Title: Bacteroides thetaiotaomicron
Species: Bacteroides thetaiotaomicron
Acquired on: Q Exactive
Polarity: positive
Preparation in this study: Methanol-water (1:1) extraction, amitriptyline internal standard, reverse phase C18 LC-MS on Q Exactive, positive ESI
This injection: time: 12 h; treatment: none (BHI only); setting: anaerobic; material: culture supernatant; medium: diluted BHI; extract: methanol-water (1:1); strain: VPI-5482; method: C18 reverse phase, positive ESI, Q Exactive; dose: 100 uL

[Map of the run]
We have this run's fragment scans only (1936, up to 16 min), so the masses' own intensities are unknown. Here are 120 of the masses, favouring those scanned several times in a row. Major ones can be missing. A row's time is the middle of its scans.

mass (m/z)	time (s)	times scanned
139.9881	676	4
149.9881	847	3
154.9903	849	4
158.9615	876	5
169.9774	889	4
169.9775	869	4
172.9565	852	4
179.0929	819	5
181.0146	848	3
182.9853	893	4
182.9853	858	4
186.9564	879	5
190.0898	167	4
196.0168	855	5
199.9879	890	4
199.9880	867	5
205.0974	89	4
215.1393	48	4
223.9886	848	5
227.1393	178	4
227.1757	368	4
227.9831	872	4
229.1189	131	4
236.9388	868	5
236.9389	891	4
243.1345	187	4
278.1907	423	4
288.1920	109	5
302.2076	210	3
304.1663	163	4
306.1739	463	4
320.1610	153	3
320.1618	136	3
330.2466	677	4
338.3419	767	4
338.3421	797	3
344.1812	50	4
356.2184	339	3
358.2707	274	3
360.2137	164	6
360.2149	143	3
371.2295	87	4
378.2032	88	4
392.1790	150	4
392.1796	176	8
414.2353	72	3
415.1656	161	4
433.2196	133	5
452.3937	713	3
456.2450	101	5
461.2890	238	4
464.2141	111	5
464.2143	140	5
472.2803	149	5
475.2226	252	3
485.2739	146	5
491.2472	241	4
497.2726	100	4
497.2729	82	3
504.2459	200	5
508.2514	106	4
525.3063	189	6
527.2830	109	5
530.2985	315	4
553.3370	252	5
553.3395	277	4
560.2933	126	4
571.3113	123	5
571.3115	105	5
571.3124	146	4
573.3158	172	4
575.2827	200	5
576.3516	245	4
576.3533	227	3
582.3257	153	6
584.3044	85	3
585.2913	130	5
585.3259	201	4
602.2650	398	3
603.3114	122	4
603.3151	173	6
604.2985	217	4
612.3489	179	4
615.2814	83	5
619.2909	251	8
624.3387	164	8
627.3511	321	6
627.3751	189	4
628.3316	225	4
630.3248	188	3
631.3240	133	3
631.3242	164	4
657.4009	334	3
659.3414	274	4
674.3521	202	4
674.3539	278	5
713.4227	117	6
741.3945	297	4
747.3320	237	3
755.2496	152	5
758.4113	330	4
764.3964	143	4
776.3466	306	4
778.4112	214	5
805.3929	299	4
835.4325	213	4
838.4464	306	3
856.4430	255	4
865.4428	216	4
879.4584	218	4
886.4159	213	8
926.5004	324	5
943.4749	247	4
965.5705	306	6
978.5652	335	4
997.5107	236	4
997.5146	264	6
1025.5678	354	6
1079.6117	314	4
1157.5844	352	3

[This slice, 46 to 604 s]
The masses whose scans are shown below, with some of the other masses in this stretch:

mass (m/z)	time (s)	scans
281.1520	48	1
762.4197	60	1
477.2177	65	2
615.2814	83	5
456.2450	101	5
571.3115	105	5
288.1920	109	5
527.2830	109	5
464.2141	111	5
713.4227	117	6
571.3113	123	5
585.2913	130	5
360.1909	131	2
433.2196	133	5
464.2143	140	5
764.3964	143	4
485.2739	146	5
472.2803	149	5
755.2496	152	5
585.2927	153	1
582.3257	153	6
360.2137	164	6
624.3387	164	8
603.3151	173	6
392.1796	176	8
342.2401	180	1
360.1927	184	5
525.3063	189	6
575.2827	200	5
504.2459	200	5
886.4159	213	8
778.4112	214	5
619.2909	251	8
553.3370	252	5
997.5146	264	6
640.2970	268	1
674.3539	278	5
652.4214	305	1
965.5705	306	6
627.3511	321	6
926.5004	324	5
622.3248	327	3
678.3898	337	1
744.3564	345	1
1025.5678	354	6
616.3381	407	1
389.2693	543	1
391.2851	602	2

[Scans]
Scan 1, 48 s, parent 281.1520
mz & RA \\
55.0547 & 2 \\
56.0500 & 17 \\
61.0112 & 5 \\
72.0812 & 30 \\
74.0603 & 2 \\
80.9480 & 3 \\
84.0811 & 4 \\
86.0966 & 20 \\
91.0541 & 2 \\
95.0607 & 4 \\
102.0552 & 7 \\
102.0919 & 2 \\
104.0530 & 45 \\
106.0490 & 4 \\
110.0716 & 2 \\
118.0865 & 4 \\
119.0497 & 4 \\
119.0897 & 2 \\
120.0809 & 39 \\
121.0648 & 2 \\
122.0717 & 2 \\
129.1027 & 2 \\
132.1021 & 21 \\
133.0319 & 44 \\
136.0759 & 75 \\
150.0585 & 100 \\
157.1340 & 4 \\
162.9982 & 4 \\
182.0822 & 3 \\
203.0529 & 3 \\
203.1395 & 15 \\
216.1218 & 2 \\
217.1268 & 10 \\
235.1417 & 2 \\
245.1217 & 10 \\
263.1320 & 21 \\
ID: Small ions: 132.1021 C6H14NO2+, 120.0809 C8H10N+, 86.0966 C5H12N+, 72.0812 C4H10N+, 56.0500 C3H6N+. Formula: undetermined. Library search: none.

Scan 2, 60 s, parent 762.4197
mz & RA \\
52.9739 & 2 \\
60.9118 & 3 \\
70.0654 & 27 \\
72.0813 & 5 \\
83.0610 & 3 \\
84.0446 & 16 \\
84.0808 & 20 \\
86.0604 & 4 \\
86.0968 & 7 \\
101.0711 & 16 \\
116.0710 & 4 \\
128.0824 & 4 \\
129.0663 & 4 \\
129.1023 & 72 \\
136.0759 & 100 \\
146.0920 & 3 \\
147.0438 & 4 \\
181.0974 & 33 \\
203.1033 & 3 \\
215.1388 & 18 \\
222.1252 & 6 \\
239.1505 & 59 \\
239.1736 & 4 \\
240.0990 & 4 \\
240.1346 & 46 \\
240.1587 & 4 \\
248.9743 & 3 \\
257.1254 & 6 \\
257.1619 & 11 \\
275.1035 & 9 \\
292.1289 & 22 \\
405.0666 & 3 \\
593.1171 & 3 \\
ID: Ion C35H56N9O10+, likely [M+H]+ of C35H55N9O10; structure open. Likely class: Polypeptides.
Chance of each structure for C35H55N9O10 [M+H]+: CC(C)C(NC(=O)C1CCCN1C(=O)C(CCCCN)NC(=O)C(CCC(N)=O)NC(=O)C(CCC(N)=O)NC(=O)C(N)Cc1ccc(O)cc1)C(=O)O (in silico) (0.21) | other (0.79)

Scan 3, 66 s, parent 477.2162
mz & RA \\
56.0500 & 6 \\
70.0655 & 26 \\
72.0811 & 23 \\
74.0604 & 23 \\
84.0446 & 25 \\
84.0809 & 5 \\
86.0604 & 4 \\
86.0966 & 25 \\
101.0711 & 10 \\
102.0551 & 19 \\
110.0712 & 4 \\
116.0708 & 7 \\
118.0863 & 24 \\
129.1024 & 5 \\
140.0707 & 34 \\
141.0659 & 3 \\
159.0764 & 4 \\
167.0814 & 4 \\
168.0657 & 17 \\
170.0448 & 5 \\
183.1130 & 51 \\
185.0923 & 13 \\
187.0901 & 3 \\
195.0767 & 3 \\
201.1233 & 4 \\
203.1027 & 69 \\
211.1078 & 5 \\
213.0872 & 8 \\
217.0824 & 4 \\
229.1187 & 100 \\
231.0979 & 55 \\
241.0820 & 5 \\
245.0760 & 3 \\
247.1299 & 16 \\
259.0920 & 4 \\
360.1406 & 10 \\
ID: Small ions: 140.0707 C7H10NO2+, 118.0863 C5H12NO2+, 86.0966 C5H12N+, 84.0446 C4H6NO+, 70.0655 C4H8N+. Formula: undetermined. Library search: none.

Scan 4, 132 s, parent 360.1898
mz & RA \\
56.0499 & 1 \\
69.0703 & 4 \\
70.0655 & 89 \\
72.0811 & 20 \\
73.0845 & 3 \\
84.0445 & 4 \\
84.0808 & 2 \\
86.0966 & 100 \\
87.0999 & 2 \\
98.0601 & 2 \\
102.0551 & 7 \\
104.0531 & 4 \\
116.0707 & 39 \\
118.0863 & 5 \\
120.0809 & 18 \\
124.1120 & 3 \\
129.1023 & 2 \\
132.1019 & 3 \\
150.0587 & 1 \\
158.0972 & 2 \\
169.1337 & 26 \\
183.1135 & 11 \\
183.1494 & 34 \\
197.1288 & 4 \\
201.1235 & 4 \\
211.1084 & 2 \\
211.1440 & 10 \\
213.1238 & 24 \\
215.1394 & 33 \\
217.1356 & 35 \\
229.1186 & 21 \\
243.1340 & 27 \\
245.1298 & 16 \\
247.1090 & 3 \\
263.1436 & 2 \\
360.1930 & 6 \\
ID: Small ions: 169.1337 C9H17N2O+, 116.0707 C5H10NO2+, 86.0966 C5H12N+, 72.0811 C4H10N+, 70.0655 C4H8N+. Formula: undetermined. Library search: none.

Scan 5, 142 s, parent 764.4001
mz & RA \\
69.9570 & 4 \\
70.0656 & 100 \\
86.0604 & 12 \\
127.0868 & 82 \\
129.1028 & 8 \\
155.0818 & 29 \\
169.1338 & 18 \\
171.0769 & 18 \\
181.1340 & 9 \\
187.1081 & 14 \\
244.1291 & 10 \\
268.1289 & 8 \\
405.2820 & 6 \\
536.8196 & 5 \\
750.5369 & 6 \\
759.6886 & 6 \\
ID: Small ions: 171.0769 C7H11N2O3+, 169.1338 C9H17N2O+, 155.0818 C7H11N2O2+, 127.0868 C6H11N2O+, 70.0656 C4H8N+. Formula: undetermined. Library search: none.

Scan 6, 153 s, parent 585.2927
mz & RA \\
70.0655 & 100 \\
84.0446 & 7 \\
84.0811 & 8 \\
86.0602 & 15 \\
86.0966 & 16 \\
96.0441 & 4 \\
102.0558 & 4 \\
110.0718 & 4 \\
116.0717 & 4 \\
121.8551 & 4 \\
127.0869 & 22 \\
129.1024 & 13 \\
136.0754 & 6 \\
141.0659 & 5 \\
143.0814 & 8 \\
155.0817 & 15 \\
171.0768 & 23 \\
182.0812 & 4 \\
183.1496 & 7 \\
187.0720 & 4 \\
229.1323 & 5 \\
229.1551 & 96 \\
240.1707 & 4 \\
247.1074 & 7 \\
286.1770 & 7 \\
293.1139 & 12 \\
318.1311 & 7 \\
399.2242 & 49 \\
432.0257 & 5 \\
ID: Small ions: 171.0768 C7H11N2O3+, 127.0869 C6H11N2O+, 86.0966 C5H12N+, 86.0602 C4H8NO+, 70.0655 C4H8N+. Ranked ion formulas (unconfirmed): C30H41N4O8+ 0.11. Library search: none.

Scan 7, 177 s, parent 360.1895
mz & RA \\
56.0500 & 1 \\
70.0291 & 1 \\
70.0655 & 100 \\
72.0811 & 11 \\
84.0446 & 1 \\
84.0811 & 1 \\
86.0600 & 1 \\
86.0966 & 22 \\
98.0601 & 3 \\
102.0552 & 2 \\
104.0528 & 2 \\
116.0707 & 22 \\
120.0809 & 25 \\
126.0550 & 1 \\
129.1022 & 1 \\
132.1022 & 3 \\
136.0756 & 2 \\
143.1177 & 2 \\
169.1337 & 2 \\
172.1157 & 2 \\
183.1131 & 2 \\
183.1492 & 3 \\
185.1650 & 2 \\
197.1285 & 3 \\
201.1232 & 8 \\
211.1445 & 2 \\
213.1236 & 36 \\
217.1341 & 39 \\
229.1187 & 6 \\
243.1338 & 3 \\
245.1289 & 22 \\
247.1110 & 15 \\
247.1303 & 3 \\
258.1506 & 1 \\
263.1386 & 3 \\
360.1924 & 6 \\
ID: Small ions: 120.0809 C8H10N+, 116.0707 C5H10NO2+, 86.0966 C5H12N+, 72.0811 C4H10N+, 70.0655 C4H8N+. Formula: undetermined. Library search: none.

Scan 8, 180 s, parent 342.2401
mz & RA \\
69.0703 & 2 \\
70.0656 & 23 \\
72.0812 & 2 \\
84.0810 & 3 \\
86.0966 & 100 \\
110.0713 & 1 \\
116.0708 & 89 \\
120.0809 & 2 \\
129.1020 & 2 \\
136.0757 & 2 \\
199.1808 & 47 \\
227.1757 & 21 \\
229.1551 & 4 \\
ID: [M+H]+ of C17H31N3O4; a weak lead is Ile-Ile-Pro, CCC(C)C(N)C(=O)NC(C(=O)N1CCCC1C(=O)O)C(C)CC or something close to it. Likely class: Carboxylic acids and derivatives.
Chance of each structure for C17H31N3O4 [M+H]+: Ile-Ile-Pro, CCC(C)C(N)C(=O)NC(C(=O)N1CCCC1C(=O)O)C(C)CC (0.25) | Ile-Leu-Pro, CCC(C)C(N)C(=O)NC(CC(C)C)C(=O)N1CCCC1C(=O)O (0.08) | Leu-Ile-Pro, CCC(C)C(NC(=O)C(N)CC(C)C)C(=O)N1CCCC1C(=O)O (0.05) | Leu-Leu-Pro, CC(C)CC(N)C(=O)NC(CC(C)C)C(=O)N1CCCC1C(=O)O (0.05) | other (0.57)

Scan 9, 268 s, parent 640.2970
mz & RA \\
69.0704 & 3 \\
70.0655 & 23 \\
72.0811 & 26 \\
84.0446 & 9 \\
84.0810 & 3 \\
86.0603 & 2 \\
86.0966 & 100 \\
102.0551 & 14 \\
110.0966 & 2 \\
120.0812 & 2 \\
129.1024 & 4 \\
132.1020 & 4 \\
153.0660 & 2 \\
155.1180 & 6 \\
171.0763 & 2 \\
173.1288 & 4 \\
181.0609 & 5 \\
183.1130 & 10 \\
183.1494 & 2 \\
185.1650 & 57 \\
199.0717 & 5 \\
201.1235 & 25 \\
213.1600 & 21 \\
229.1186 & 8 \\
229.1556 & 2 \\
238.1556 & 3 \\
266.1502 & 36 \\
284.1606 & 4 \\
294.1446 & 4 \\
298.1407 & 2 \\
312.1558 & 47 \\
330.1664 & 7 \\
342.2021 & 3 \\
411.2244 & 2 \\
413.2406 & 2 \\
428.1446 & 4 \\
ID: Ion C25H47N5O12P+, likely [M+H]+ of C25H46N5O12P; structure open.

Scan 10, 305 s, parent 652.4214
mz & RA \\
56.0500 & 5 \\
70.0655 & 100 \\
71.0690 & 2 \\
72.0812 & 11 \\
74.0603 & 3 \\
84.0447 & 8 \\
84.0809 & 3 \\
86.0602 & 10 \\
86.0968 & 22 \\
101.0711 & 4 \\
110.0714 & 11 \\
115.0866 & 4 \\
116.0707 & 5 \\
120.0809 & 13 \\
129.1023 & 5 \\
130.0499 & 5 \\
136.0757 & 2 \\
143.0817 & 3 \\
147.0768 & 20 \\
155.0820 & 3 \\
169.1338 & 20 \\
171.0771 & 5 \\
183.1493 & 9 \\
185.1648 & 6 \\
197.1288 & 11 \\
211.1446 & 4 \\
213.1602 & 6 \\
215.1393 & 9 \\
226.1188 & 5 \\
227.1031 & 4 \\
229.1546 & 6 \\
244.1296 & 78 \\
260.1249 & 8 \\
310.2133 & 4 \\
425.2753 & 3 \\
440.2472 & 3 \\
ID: Small ions: 169.1338 C9H17N2O+, 147.0768 C5H11N2O3+, 120.0809 C8H10N+, 86.0968 C5H12N+, 70.0655 C4H8N+. Formula: undetermined. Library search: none.

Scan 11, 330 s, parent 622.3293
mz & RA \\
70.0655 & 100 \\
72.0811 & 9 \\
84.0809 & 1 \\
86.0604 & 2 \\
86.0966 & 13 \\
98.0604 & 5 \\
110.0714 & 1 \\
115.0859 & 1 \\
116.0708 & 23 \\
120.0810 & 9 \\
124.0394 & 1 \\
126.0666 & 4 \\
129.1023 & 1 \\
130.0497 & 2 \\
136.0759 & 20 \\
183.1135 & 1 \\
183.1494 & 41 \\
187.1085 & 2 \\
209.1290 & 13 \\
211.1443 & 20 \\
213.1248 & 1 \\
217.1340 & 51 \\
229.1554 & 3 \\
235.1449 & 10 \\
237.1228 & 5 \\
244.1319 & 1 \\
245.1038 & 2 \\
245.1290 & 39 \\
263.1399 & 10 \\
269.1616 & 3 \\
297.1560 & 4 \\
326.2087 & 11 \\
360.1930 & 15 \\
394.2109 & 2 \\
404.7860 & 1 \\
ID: Small ions: 136.0759 C8H10NO+, 116.0708 C5H10NO2+, 86.0966 C5H12N+, 72.0811 C4H10N+, 70.0655 C4H8N+. Formula: undetermined. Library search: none.

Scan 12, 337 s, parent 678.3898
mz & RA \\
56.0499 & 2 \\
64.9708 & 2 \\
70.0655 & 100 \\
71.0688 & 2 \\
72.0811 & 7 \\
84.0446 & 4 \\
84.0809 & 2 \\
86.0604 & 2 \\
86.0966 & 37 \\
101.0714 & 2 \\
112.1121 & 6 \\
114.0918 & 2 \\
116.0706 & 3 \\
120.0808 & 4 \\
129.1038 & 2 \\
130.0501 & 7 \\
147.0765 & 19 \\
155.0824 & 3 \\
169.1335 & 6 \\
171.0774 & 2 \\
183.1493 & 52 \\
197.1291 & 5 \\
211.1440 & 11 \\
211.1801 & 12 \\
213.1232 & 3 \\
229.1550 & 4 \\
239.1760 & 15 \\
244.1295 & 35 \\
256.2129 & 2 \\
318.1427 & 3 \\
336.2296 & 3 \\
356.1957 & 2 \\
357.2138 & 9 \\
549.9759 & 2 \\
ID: Small ions: 147.0765 C5H11N2O3+, 130.0501 C5H8NO3+, 86.0966 C5H12N+, 72.0811 C4H10N+, 70.0655 C4H8N+. Formula: undetermined. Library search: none.

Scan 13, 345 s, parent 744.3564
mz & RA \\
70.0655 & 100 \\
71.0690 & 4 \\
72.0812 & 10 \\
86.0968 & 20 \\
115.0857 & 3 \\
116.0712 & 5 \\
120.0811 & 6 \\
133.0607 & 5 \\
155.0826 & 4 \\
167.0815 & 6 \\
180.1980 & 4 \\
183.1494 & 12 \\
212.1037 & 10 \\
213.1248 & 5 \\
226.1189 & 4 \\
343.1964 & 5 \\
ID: Tentative composition C35H50N7O11+.

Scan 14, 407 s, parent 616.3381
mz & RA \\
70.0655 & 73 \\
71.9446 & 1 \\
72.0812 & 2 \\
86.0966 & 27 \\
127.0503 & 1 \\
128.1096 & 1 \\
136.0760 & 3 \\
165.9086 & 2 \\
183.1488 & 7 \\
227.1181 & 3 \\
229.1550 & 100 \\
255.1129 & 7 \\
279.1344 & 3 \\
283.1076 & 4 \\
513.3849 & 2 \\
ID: Small ions: 86.0966 C5H12N+, 70.0655 C4H8N+. Ranked ion formulas (unconfirmed): C36H46N3O6+ 0.09. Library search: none.

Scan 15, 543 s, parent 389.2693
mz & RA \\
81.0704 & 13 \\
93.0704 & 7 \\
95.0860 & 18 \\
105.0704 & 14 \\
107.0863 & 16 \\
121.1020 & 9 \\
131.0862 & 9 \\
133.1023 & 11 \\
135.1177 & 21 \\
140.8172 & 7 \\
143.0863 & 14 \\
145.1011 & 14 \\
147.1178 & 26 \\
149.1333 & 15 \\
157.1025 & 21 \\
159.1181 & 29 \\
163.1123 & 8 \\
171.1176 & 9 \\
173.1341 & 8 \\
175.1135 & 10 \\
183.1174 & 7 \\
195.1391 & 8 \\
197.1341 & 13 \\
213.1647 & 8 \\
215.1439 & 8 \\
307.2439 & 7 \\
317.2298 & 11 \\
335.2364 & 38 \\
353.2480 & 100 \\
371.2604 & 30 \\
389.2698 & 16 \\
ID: Precursor loses 2 H2O to 353.2480, 3 H2O to 335.2364. Ion C24H37O4+, likely [M+H-2H2O]+ of C24H40O6; structure open. Likely class: Steroids and steroid derivatives.
Chance of each structure: 3beta,7alpha,12alpha-Trihydroxychol-5-en-24-oic Acid, CC(CCC(=O)O)C1CCC2C3C(O)C=C4CC(O)CCC4(C)C3CC(O)C12C as [M+H-H2O]+ (0.11) | CC(CCC(=O)O)C1CCC2C3C(O)C(O)C4CC(O)CCC4(C)C3CC(O)C12C as [M+H-2H2O]+ (0.05) | CC(CCC(=O)O)C1CCC2C3C(=O)C(O)C4CC(O)CCC4(C)C3CCC12C as [M+H-H2O]+ (0.04) | other (0.80)

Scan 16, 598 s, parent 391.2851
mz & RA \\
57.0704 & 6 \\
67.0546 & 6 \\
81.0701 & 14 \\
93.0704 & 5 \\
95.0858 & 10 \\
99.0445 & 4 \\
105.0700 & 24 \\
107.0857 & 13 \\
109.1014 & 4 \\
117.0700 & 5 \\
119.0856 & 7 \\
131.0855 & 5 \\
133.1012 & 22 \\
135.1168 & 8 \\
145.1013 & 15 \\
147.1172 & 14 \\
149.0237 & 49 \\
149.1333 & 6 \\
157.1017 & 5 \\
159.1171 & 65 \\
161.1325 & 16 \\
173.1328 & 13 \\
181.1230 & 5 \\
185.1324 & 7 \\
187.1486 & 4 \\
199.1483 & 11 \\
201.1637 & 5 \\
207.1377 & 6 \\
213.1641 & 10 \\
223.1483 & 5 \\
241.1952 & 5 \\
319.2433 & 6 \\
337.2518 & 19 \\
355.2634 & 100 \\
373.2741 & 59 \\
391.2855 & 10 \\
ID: Precursor loses H2O to 373.2741, 2 H2O to 355.2634. [M+H-H2O]+ of C24H40O5; probably cholic acid, CC(CCC(=O)O)C1CCC2C3C(O)CC4CC(O)CCC4(C)C3CC(O)C12C or a near isomer. Likely class: Steroids and steroid derivatives.
Chance of each structure: cholic acid, CC(CCC(=O)O)C1CCC2C3C(O)CC4CC(O)CCC4(C)C3CC(O)C12C as [M+H-H2O]+ (0.45) | 3beta-Hydroxy-11-oxo-5beta-cholan-24-oic Acid, CC(CCC(=O)O)C1CCC2C3CCC4CC(O)CCC4(C)C3C(=O)CC12C as [M+H]+ (0.05) | 3alpha,12beta-Dihydroxy-5beta-chol-9(11)-en-24-oic Acid, CC(CCC(=O)O)C1CCC2C3CCC4CC(O)CCC4(C)C3=CC(O)C12C as [M+H]+ (0.05) | other (0.45)

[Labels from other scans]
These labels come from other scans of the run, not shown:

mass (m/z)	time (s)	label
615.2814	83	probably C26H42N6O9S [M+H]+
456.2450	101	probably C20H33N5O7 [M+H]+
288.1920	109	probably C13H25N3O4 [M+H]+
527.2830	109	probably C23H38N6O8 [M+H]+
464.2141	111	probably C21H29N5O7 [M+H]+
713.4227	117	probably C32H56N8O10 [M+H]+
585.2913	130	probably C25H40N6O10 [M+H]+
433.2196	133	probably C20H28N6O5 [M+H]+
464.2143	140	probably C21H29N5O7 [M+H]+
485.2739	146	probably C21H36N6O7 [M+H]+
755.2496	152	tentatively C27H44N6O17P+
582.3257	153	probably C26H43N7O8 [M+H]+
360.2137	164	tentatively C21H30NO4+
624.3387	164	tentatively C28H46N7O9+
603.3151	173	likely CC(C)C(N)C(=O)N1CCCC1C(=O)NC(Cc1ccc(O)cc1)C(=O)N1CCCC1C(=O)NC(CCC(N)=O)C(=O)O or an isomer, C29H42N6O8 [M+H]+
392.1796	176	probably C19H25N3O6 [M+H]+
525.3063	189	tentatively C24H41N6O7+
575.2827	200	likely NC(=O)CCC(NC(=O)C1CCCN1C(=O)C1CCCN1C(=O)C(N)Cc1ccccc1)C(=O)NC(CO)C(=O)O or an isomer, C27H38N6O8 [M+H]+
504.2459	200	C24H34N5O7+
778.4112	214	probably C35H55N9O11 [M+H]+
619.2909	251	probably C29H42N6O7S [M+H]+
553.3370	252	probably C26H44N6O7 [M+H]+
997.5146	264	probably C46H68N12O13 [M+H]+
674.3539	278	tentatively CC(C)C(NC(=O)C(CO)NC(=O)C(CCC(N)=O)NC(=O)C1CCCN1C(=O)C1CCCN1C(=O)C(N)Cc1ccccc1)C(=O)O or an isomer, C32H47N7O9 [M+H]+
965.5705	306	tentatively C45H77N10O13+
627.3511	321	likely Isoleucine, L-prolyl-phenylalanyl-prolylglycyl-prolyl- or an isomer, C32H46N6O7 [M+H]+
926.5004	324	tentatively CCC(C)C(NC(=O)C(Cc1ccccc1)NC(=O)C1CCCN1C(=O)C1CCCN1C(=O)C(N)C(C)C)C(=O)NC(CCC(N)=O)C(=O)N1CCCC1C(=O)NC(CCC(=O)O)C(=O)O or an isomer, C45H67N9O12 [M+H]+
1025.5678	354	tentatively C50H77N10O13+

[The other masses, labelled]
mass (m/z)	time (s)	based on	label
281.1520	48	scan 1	unassigned
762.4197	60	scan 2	probably C35H55N9O10 [M+H]+
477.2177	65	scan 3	unassigned
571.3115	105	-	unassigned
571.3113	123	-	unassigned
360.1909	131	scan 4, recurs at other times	unassigned (perhaps background, or a peak's tail)
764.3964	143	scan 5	unassigned
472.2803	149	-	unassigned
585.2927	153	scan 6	unassigned
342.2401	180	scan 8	tentatively Ile-Ile-Pro or an isomer, C17H31N3O4 [M+H]+
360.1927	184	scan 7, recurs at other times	unassigned (perhaps background, or a peak's tail)
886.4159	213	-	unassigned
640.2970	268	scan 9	probably C25H46N5O12P [M+H]+
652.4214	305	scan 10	unassigned
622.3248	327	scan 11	unassigned
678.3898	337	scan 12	unassigned
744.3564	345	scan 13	tentatively C35H50N7O11+
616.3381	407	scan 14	unassigned
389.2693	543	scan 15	probably C24H40O6 [M+H-2H2O]+
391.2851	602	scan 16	likely cholic acid or an isomer, C24H40O5 [M+H-H2O]+